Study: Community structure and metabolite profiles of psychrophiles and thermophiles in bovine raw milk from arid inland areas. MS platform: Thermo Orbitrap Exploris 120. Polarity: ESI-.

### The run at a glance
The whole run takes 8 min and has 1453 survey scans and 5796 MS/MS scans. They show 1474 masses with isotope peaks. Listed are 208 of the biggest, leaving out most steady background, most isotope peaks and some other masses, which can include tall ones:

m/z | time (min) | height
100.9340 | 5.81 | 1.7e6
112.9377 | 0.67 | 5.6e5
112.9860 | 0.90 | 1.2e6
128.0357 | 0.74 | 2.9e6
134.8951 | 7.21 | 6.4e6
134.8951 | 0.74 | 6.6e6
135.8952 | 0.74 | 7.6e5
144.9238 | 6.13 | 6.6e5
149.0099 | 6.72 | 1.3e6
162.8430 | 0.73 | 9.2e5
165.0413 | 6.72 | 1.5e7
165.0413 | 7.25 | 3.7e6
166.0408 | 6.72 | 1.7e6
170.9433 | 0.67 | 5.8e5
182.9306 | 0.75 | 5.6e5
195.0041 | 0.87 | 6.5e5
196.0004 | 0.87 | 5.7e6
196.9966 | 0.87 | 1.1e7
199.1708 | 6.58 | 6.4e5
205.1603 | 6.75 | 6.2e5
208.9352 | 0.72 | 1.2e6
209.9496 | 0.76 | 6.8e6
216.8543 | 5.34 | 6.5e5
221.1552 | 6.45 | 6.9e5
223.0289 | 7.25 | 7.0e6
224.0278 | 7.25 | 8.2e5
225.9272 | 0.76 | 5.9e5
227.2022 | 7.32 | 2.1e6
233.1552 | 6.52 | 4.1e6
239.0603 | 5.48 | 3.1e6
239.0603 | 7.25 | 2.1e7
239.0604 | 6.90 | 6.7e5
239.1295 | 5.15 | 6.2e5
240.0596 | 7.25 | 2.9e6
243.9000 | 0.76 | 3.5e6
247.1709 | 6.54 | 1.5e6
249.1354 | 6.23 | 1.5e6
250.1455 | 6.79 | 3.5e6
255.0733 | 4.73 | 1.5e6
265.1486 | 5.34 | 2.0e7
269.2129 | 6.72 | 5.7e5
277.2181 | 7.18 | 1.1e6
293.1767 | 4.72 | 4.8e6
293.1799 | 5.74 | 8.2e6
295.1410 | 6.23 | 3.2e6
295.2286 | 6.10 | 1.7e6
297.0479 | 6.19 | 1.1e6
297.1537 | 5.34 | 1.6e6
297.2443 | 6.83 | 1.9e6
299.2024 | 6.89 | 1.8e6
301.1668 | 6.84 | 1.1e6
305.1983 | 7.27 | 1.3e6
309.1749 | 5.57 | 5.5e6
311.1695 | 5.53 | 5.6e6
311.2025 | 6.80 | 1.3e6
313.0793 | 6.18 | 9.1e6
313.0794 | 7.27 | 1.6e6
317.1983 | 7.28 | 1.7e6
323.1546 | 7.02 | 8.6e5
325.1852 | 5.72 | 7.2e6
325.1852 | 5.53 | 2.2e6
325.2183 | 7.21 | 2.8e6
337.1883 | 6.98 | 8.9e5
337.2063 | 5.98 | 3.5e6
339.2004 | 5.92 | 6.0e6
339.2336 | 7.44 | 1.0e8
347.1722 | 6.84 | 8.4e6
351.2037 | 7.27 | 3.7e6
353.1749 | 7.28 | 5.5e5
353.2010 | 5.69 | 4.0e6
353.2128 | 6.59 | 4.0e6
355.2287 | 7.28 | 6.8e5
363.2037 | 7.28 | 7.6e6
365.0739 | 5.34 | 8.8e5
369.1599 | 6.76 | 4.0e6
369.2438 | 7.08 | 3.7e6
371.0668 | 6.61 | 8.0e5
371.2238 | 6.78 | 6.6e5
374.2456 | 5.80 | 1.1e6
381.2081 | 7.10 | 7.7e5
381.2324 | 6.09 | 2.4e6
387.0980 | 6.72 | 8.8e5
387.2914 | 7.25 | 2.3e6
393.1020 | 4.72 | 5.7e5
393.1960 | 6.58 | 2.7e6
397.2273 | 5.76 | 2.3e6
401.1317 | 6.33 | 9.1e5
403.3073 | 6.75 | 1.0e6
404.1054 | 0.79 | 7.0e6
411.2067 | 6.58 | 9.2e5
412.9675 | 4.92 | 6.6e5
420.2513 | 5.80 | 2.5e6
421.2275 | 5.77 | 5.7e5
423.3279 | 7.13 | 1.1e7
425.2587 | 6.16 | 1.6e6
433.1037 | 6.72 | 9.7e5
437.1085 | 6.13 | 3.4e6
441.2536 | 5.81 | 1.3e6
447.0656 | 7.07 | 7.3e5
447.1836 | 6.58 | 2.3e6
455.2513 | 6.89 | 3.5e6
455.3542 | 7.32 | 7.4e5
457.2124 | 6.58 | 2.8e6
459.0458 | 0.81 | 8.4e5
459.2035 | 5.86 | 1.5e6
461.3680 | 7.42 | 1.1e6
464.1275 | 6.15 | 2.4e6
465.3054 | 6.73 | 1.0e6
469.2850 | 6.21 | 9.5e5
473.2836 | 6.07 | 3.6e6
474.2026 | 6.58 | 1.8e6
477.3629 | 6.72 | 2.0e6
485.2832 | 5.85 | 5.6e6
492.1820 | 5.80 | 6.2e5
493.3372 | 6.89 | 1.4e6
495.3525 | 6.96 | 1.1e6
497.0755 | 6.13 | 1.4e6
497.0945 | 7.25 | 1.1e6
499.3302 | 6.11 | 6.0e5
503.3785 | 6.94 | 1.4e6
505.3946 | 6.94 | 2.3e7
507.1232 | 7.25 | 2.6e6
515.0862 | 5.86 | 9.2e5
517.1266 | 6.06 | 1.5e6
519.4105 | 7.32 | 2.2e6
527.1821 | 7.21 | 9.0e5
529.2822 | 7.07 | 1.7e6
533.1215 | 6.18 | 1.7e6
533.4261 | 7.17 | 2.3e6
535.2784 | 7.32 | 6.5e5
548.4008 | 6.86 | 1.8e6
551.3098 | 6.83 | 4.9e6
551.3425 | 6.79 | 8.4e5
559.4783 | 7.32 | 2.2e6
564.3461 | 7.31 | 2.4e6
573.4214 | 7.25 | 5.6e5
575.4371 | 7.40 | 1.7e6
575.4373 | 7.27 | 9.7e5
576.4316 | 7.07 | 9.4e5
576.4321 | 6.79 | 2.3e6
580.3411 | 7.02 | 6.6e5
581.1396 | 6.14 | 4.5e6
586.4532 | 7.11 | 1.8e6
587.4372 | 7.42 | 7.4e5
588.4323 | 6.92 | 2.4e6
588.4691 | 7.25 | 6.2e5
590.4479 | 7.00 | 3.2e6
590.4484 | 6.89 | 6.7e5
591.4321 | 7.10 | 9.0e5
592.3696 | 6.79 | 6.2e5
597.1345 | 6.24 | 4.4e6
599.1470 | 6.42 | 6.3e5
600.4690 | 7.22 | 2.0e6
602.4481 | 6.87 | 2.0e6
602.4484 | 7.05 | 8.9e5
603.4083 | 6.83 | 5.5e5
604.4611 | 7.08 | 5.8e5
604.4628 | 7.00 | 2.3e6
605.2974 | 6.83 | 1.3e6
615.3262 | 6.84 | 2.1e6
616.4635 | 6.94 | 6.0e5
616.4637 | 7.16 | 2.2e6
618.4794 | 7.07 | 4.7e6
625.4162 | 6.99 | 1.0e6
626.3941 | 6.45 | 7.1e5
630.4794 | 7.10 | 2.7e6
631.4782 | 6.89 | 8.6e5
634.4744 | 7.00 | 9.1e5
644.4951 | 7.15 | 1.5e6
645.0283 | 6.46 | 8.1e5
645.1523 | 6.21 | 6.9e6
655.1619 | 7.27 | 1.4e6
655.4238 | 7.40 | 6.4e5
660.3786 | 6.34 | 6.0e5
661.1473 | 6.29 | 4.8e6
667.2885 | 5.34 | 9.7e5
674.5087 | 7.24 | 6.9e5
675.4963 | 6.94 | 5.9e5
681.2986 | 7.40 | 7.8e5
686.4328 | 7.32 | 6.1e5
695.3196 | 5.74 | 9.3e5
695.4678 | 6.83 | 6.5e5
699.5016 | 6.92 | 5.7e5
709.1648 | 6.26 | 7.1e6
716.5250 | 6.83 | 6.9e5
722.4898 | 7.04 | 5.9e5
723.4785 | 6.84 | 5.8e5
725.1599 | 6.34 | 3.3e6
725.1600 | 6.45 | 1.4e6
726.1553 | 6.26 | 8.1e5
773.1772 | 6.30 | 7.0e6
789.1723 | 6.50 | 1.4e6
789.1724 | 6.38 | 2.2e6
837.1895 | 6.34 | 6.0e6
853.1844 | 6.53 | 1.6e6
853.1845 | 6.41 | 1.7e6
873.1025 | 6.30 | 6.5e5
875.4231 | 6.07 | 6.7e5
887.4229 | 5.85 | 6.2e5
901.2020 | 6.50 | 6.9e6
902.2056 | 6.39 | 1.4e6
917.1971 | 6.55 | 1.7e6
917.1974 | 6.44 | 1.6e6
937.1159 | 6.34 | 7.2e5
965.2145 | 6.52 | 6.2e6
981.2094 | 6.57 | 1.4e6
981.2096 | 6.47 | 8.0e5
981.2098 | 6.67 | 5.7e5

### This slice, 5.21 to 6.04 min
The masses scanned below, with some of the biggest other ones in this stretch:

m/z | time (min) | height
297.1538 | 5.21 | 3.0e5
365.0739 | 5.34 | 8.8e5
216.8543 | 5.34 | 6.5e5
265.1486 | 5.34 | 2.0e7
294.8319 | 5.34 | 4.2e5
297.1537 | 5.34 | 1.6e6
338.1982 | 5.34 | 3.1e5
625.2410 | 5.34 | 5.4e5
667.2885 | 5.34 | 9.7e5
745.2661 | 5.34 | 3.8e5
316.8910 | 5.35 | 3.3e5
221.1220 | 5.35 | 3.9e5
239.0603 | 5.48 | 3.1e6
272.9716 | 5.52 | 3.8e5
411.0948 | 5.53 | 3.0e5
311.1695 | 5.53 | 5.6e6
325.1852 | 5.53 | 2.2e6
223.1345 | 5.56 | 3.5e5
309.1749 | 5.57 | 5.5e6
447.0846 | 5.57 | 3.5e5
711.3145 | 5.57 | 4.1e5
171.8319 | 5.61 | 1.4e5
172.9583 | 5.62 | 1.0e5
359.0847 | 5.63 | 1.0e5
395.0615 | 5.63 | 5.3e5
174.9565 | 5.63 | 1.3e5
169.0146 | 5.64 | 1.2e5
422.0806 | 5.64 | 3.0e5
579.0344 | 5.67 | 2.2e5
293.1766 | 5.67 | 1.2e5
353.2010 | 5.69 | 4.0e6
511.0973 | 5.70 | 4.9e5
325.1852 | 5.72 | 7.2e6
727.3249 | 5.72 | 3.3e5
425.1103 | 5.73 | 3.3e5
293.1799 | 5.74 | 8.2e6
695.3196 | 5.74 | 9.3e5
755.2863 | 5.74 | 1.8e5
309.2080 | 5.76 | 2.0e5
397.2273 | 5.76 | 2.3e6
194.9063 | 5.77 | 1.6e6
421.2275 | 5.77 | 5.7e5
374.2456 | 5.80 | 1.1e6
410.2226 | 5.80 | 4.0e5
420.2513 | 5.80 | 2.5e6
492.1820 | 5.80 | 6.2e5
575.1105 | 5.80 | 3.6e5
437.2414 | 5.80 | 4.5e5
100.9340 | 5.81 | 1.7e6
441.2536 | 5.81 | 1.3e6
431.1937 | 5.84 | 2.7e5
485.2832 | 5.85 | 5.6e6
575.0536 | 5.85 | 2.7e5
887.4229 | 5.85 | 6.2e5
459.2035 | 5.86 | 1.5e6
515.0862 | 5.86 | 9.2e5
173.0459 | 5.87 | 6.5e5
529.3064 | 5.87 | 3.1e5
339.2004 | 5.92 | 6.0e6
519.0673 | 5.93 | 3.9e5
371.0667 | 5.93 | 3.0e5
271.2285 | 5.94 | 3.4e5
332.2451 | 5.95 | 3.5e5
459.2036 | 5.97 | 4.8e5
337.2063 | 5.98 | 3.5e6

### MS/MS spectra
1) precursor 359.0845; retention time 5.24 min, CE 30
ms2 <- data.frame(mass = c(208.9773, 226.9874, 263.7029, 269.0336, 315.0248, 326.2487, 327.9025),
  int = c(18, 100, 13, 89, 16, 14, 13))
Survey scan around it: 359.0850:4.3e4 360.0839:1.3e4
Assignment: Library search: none. Tentative formulas, best first: C12H23O8S2- 0.09.

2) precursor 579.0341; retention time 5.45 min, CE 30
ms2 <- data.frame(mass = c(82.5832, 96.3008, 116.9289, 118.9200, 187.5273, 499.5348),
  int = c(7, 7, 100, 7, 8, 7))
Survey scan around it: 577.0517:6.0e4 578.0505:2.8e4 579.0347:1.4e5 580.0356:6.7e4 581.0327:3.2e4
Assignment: Likely inorganic or metal-containing ion. A better scan would help confirm this. Estimated probability 0.78.

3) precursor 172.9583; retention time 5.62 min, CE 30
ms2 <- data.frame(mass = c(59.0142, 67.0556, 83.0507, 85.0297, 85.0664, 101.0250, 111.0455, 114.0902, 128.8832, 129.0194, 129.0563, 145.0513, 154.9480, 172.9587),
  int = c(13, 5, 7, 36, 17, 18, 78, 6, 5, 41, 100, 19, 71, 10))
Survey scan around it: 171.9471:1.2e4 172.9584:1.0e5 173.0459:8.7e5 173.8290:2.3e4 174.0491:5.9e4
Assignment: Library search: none. No formula scored well. Mass differences fit H2O to 154.9480. The spectrum may be mixed.

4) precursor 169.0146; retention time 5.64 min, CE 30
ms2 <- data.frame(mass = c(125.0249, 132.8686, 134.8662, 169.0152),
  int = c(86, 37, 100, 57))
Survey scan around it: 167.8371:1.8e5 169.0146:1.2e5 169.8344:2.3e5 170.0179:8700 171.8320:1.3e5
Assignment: [M-H]- of C7H6O5; best candidate, uncertain: Gallic acid, O=C(O)c1cc(O)c(O)c(O)c1.

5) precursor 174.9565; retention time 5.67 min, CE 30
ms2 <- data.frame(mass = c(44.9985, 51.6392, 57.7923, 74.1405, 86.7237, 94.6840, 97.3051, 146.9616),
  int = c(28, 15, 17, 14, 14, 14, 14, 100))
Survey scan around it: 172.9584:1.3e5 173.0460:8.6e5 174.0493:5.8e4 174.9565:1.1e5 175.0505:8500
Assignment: CH5O6P2-; most likely CH6O6P2 as [M-H]-. No structure assigned. Estimated probability 0.75. Likely class: Organic phosphonic acids and derivatives. A better scan would help confirm this.
Structure candidates for CH6O6P2 [M-H]-, most likely first:
Medronic acid, O=P(O)(O)CP(=O)(O)O: 0.39
none of these: 0.61
Peak formulas, by exact mass:
44.9985 = CHO2-
146.9616 = H5O5P2- (loss of CO)

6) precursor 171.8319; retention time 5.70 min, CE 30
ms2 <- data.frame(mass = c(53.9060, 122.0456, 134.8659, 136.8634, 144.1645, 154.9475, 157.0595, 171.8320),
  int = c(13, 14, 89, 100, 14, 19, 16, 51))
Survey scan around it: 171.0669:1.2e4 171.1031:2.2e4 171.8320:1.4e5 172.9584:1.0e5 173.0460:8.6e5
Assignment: Likely inorganic or metal-containing ion. A better scan would help confirm this. Estimated probability 0.78.

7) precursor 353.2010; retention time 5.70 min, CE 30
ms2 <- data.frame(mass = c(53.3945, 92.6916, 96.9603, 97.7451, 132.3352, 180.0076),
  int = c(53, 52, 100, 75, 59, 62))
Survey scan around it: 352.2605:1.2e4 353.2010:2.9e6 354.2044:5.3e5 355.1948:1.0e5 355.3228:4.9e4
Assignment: Ion formula probably C16H33O6S-. A better scan would help confirm this. Much of the strong signal is not assigned to this ion.

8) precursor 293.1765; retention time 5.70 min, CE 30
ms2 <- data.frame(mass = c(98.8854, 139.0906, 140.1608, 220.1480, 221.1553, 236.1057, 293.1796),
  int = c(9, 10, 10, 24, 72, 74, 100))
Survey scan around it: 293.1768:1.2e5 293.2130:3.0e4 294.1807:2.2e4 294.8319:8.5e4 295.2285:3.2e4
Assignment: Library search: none. Tentative formulas, best first: C17H25O4- 0.88.

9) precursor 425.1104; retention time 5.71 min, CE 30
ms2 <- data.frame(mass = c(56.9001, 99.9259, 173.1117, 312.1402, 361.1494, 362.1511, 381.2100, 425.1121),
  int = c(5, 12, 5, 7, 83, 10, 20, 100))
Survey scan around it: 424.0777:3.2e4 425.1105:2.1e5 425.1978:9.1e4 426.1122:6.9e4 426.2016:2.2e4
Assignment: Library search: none. Tentative formulas, best first: C23H22ClN2O2S- 0.49.

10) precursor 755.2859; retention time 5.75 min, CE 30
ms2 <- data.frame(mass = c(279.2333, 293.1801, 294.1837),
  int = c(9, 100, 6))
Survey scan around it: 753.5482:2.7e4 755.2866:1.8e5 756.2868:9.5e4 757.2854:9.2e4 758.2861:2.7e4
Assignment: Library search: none. No formula scored well.

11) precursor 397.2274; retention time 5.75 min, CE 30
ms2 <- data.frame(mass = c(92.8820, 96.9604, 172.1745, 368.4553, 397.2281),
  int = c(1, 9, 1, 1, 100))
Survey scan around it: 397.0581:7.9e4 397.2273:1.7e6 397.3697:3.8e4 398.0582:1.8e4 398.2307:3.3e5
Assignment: C18H37O7S-; most likely C18H38O7S as [M-H]-. No structure assigned. Estimated probability 0.73. Likely class: Organic sulfuric acids and derivatives.
Peak formulas, by exact mass:
96.9604 = HO4S-
397.2281 = C18H37O7S- (precursor)

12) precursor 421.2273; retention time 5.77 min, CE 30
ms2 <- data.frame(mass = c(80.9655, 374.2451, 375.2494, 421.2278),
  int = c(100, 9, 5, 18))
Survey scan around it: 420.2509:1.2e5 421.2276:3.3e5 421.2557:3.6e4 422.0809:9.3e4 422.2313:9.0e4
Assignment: C20H37O7S-; most likely C20H38O7S as [M-H]-. No structure assigned. Estimated probability 0.99. Likely class: Fatty Acyls.
Peak formulas, by exact mass:
80.9655 = HO3S-
421.2278 = C20H37O7S- (precursor)

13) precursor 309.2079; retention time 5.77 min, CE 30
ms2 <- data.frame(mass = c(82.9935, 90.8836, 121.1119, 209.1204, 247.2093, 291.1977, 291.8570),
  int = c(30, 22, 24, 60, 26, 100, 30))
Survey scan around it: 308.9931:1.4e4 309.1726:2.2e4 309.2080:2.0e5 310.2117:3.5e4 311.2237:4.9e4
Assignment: C18H29O4-; most likely C18H30O4 as [M-H]-. No structure assigned.

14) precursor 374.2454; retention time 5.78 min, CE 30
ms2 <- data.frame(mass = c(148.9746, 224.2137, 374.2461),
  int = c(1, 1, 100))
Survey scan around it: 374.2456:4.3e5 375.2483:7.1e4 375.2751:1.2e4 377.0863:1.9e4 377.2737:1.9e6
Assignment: Ion formula probably C21H32N3O3-. Another ion of the same compound would help confirm this.

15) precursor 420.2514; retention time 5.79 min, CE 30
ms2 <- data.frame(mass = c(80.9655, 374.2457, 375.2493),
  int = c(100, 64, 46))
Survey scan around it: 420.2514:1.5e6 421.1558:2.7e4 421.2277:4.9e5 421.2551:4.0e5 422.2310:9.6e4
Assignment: Comes out with scan 14, and the two masses fit one molecule, C21H33N3O3, as [M-H]- there and [M+HCOO]- here. That would make the ion C22H34N3O5-.

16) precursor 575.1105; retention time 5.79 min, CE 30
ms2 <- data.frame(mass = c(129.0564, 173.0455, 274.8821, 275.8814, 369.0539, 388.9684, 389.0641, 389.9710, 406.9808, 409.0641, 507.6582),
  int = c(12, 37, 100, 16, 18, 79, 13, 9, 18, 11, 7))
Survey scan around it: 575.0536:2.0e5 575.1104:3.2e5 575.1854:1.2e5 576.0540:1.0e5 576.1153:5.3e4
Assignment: Likely inorganic or metal-containing ion. Estimated probability 0.80. The spectrum may be mixed.

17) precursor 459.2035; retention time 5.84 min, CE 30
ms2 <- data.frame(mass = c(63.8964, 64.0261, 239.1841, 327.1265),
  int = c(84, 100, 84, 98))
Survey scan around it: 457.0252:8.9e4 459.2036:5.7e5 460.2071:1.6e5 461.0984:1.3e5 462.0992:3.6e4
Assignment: Ion formula probably C25H31O8-. A better scan would help confirm this. Much of the strong signal is not assigned to this ion.

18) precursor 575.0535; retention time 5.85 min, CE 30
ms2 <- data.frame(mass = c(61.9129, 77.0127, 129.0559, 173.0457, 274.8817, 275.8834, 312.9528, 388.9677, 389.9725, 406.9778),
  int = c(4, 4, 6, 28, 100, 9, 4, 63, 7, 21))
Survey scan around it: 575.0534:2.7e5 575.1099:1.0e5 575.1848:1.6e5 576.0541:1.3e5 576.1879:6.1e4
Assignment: Likely inorganic or metal-containing ion. Estimated probability 0.80.

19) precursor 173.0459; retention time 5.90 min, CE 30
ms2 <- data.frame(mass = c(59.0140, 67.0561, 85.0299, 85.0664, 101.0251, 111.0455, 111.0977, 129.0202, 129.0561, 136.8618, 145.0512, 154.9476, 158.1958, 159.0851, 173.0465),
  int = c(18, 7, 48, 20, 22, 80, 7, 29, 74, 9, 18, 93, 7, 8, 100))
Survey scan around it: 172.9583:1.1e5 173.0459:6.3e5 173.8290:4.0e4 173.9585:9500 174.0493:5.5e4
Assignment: C7H9O5-; most likely C7H10O5 as [M-H]-. No structure assigned. Estimated probability 0.98.
Structure candidates for C7H10O5 [M-H]-, most likely first:
2-Oxoheptanedioic acid, O=C(O)CCCCC(=O)C(=O)O: 0.30
C=C(C(=O)O)C(O)CCC(=O)O (in silico): 0.05
2-(2-oxoethyl)pentanedioic acid, O=CCC(CCC(=O)O)C(=O)O: 0.04
O=C(O)CCC1OC(=O)CC1O (in silico): 0.03
none of these: 0.58
Peak formulas, by exact mass:
59.0140 = C2H3O2-
67.0561 = C5H7-
85.0299 = C4H5O2- (loss of C3H4O3)
85.0664 = C5H9O- (loss of C2O4)
101.0251 = C4H5O3- (loss of C3H4O2)
111.0455 = C6H7O2- (loss of CH2O3)
129.0202 = C5H5O4- (loss of C2H4O)
129.0561 = C6H9O3- (loss of CO2)
145.0512 = C6H9O4- (loss of CO)
173.0465 = C7H9O5- (precursor)

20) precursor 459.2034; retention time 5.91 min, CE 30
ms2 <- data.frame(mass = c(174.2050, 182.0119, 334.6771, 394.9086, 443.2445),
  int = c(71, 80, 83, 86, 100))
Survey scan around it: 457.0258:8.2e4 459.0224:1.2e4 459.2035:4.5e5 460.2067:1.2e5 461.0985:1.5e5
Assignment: Ion formula probably C25H31O8-. Much of the strong signal is not assigned to this ion.

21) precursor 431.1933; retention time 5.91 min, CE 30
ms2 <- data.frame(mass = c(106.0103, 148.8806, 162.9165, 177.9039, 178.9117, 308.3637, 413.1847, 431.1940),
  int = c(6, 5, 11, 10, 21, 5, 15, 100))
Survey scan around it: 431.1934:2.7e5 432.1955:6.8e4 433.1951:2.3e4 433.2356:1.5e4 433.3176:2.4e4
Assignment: Ion formula probably C20H31O10-. A better scan would help confirm this.

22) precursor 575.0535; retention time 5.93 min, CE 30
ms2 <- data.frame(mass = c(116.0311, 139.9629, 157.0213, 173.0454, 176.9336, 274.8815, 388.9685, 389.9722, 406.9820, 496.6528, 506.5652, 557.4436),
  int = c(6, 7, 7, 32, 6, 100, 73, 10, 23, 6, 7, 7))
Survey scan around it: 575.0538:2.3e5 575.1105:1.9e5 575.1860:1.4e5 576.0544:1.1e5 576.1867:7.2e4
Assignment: Likely inorganic or metal-containing ion. Estimated probability 0.80. The spectrum may be mixed.

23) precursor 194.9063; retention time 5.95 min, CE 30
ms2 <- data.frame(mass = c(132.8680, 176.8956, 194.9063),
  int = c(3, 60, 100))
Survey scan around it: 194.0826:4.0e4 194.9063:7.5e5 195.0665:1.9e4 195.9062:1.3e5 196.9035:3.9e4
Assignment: Likely inorganic or metal-containing ion. A better scan would help confirm this. Estimated probability 0.78.

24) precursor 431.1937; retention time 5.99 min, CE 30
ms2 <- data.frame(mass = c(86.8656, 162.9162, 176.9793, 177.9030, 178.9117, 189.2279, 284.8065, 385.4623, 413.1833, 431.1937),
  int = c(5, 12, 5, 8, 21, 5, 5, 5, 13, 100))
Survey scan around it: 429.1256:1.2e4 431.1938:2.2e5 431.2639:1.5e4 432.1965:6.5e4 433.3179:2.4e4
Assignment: Ion formula probably C20H31O10-. A better scan would help confirm this.

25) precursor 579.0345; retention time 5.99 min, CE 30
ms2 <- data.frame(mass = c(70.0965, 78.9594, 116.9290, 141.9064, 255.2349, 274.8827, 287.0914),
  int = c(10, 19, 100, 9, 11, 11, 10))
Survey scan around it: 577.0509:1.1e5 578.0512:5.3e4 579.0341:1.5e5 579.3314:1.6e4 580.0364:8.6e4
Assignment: Likely inorganic or metal-containing ion. A better scan would help confirm this. Estimated probability 0.78.

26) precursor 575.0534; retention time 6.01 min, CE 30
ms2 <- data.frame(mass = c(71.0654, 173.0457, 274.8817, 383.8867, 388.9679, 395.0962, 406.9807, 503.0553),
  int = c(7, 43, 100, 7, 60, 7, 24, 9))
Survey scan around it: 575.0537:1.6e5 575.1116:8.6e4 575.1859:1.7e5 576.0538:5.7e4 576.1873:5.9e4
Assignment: Likely inorganic or metal-containing ion. Estimated probability 0.80. The spectrum may be mixed.

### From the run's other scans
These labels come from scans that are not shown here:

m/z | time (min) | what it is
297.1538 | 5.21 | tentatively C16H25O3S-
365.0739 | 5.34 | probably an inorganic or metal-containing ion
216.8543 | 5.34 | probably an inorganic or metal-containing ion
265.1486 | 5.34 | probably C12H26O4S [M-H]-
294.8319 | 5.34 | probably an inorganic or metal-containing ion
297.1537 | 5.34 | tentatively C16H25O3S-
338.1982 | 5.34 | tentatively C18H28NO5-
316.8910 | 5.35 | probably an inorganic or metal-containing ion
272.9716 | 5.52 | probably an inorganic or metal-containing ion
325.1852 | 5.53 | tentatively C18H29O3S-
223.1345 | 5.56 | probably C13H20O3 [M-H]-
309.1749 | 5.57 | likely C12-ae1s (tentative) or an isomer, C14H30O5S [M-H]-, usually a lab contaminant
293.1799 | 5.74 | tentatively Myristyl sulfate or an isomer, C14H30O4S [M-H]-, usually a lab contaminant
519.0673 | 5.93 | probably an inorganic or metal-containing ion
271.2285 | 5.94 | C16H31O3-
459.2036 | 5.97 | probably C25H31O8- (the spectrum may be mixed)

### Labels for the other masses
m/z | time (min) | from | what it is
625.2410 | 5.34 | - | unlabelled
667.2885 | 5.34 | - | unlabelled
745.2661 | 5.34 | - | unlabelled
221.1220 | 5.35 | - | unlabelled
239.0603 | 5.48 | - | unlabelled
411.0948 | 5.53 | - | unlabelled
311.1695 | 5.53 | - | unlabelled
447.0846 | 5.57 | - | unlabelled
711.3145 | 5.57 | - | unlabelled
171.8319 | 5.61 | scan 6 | probably an inorganic or metal-containing ion
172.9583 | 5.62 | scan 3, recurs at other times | unlabelled (perhaps background, or a peak's tail)
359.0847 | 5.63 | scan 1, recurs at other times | unlabelled (perhaps background, or a peak's tail)
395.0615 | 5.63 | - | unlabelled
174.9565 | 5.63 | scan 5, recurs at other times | probably CH6O6P2 [M-H]- (perhaps background, or a peak's tail)
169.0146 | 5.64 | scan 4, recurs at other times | tentatively Gallic acid, C7H6O5 [M-H]- (perhaps background, or a peak's tail)
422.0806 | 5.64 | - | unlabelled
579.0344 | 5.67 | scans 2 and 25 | probably an inorganic or metal-containing ion
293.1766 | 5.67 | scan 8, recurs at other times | unlabelled (perhaps background, or a peak's tail)
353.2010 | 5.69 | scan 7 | tentatively C16H33O6S- (the spectrum may be mixed)
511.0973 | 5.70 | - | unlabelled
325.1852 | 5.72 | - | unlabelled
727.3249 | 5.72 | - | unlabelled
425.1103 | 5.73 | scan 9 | unlabelled
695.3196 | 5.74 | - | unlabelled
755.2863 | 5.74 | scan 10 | unlabelled
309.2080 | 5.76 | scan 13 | probably C18H30O4 [M-H]-
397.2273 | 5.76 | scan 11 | probably C18H38O7S [M-H]-
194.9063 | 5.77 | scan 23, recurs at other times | probably an inorganic or metal-containing ion (perhaps background, or a peak's tail)
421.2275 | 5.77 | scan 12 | probably C20H38O7S [M-H]-
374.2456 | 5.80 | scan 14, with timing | probably [M-H]- of the molecule that gives 420.2513 (C21H33N3O3)
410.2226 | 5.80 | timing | probably [M+Cl]- of the molecule that gives 420.2513 (C21H33N3O3)
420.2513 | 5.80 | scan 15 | probably C22H34N3O5-, which with 374.2456, 410.2226 and 437.2414 fits [M+HCOO]- of C21H33N3O3
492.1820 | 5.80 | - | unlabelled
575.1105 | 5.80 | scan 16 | probably an inorganic or metal-containing ion
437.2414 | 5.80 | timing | probably [M+NO3]- of the molecule that gives 420.2513 (C21H33N3O3)
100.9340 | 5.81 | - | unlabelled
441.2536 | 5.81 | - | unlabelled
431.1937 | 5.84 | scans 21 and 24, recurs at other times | tentatively C20H31O10- (perhaps background, or a peak's tail)
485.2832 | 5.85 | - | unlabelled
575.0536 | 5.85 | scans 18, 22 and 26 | probably an inorganic or metal-containing ion
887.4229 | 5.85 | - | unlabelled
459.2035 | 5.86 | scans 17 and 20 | tentatively C25H31O8- (the spectrum may be mixed)
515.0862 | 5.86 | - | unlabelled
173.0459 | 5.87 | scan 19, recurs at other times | probably C7H10O5 [M-H]- (perhaps background, or a peak's tail)
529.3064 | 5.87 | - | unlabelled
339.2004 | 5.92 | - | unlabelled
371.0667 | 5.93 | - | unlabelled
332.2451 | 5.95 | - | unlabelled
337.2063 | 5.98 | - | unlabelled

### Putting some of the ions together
- At 5.80 min, 4 masses probably come from one molecule, C21H33N3O3: 420.2513 [M+HCOO]-, 374.2456 [M-H]-, 410.2226 [M+Cl]- and 437.2414 [M+NO3]-.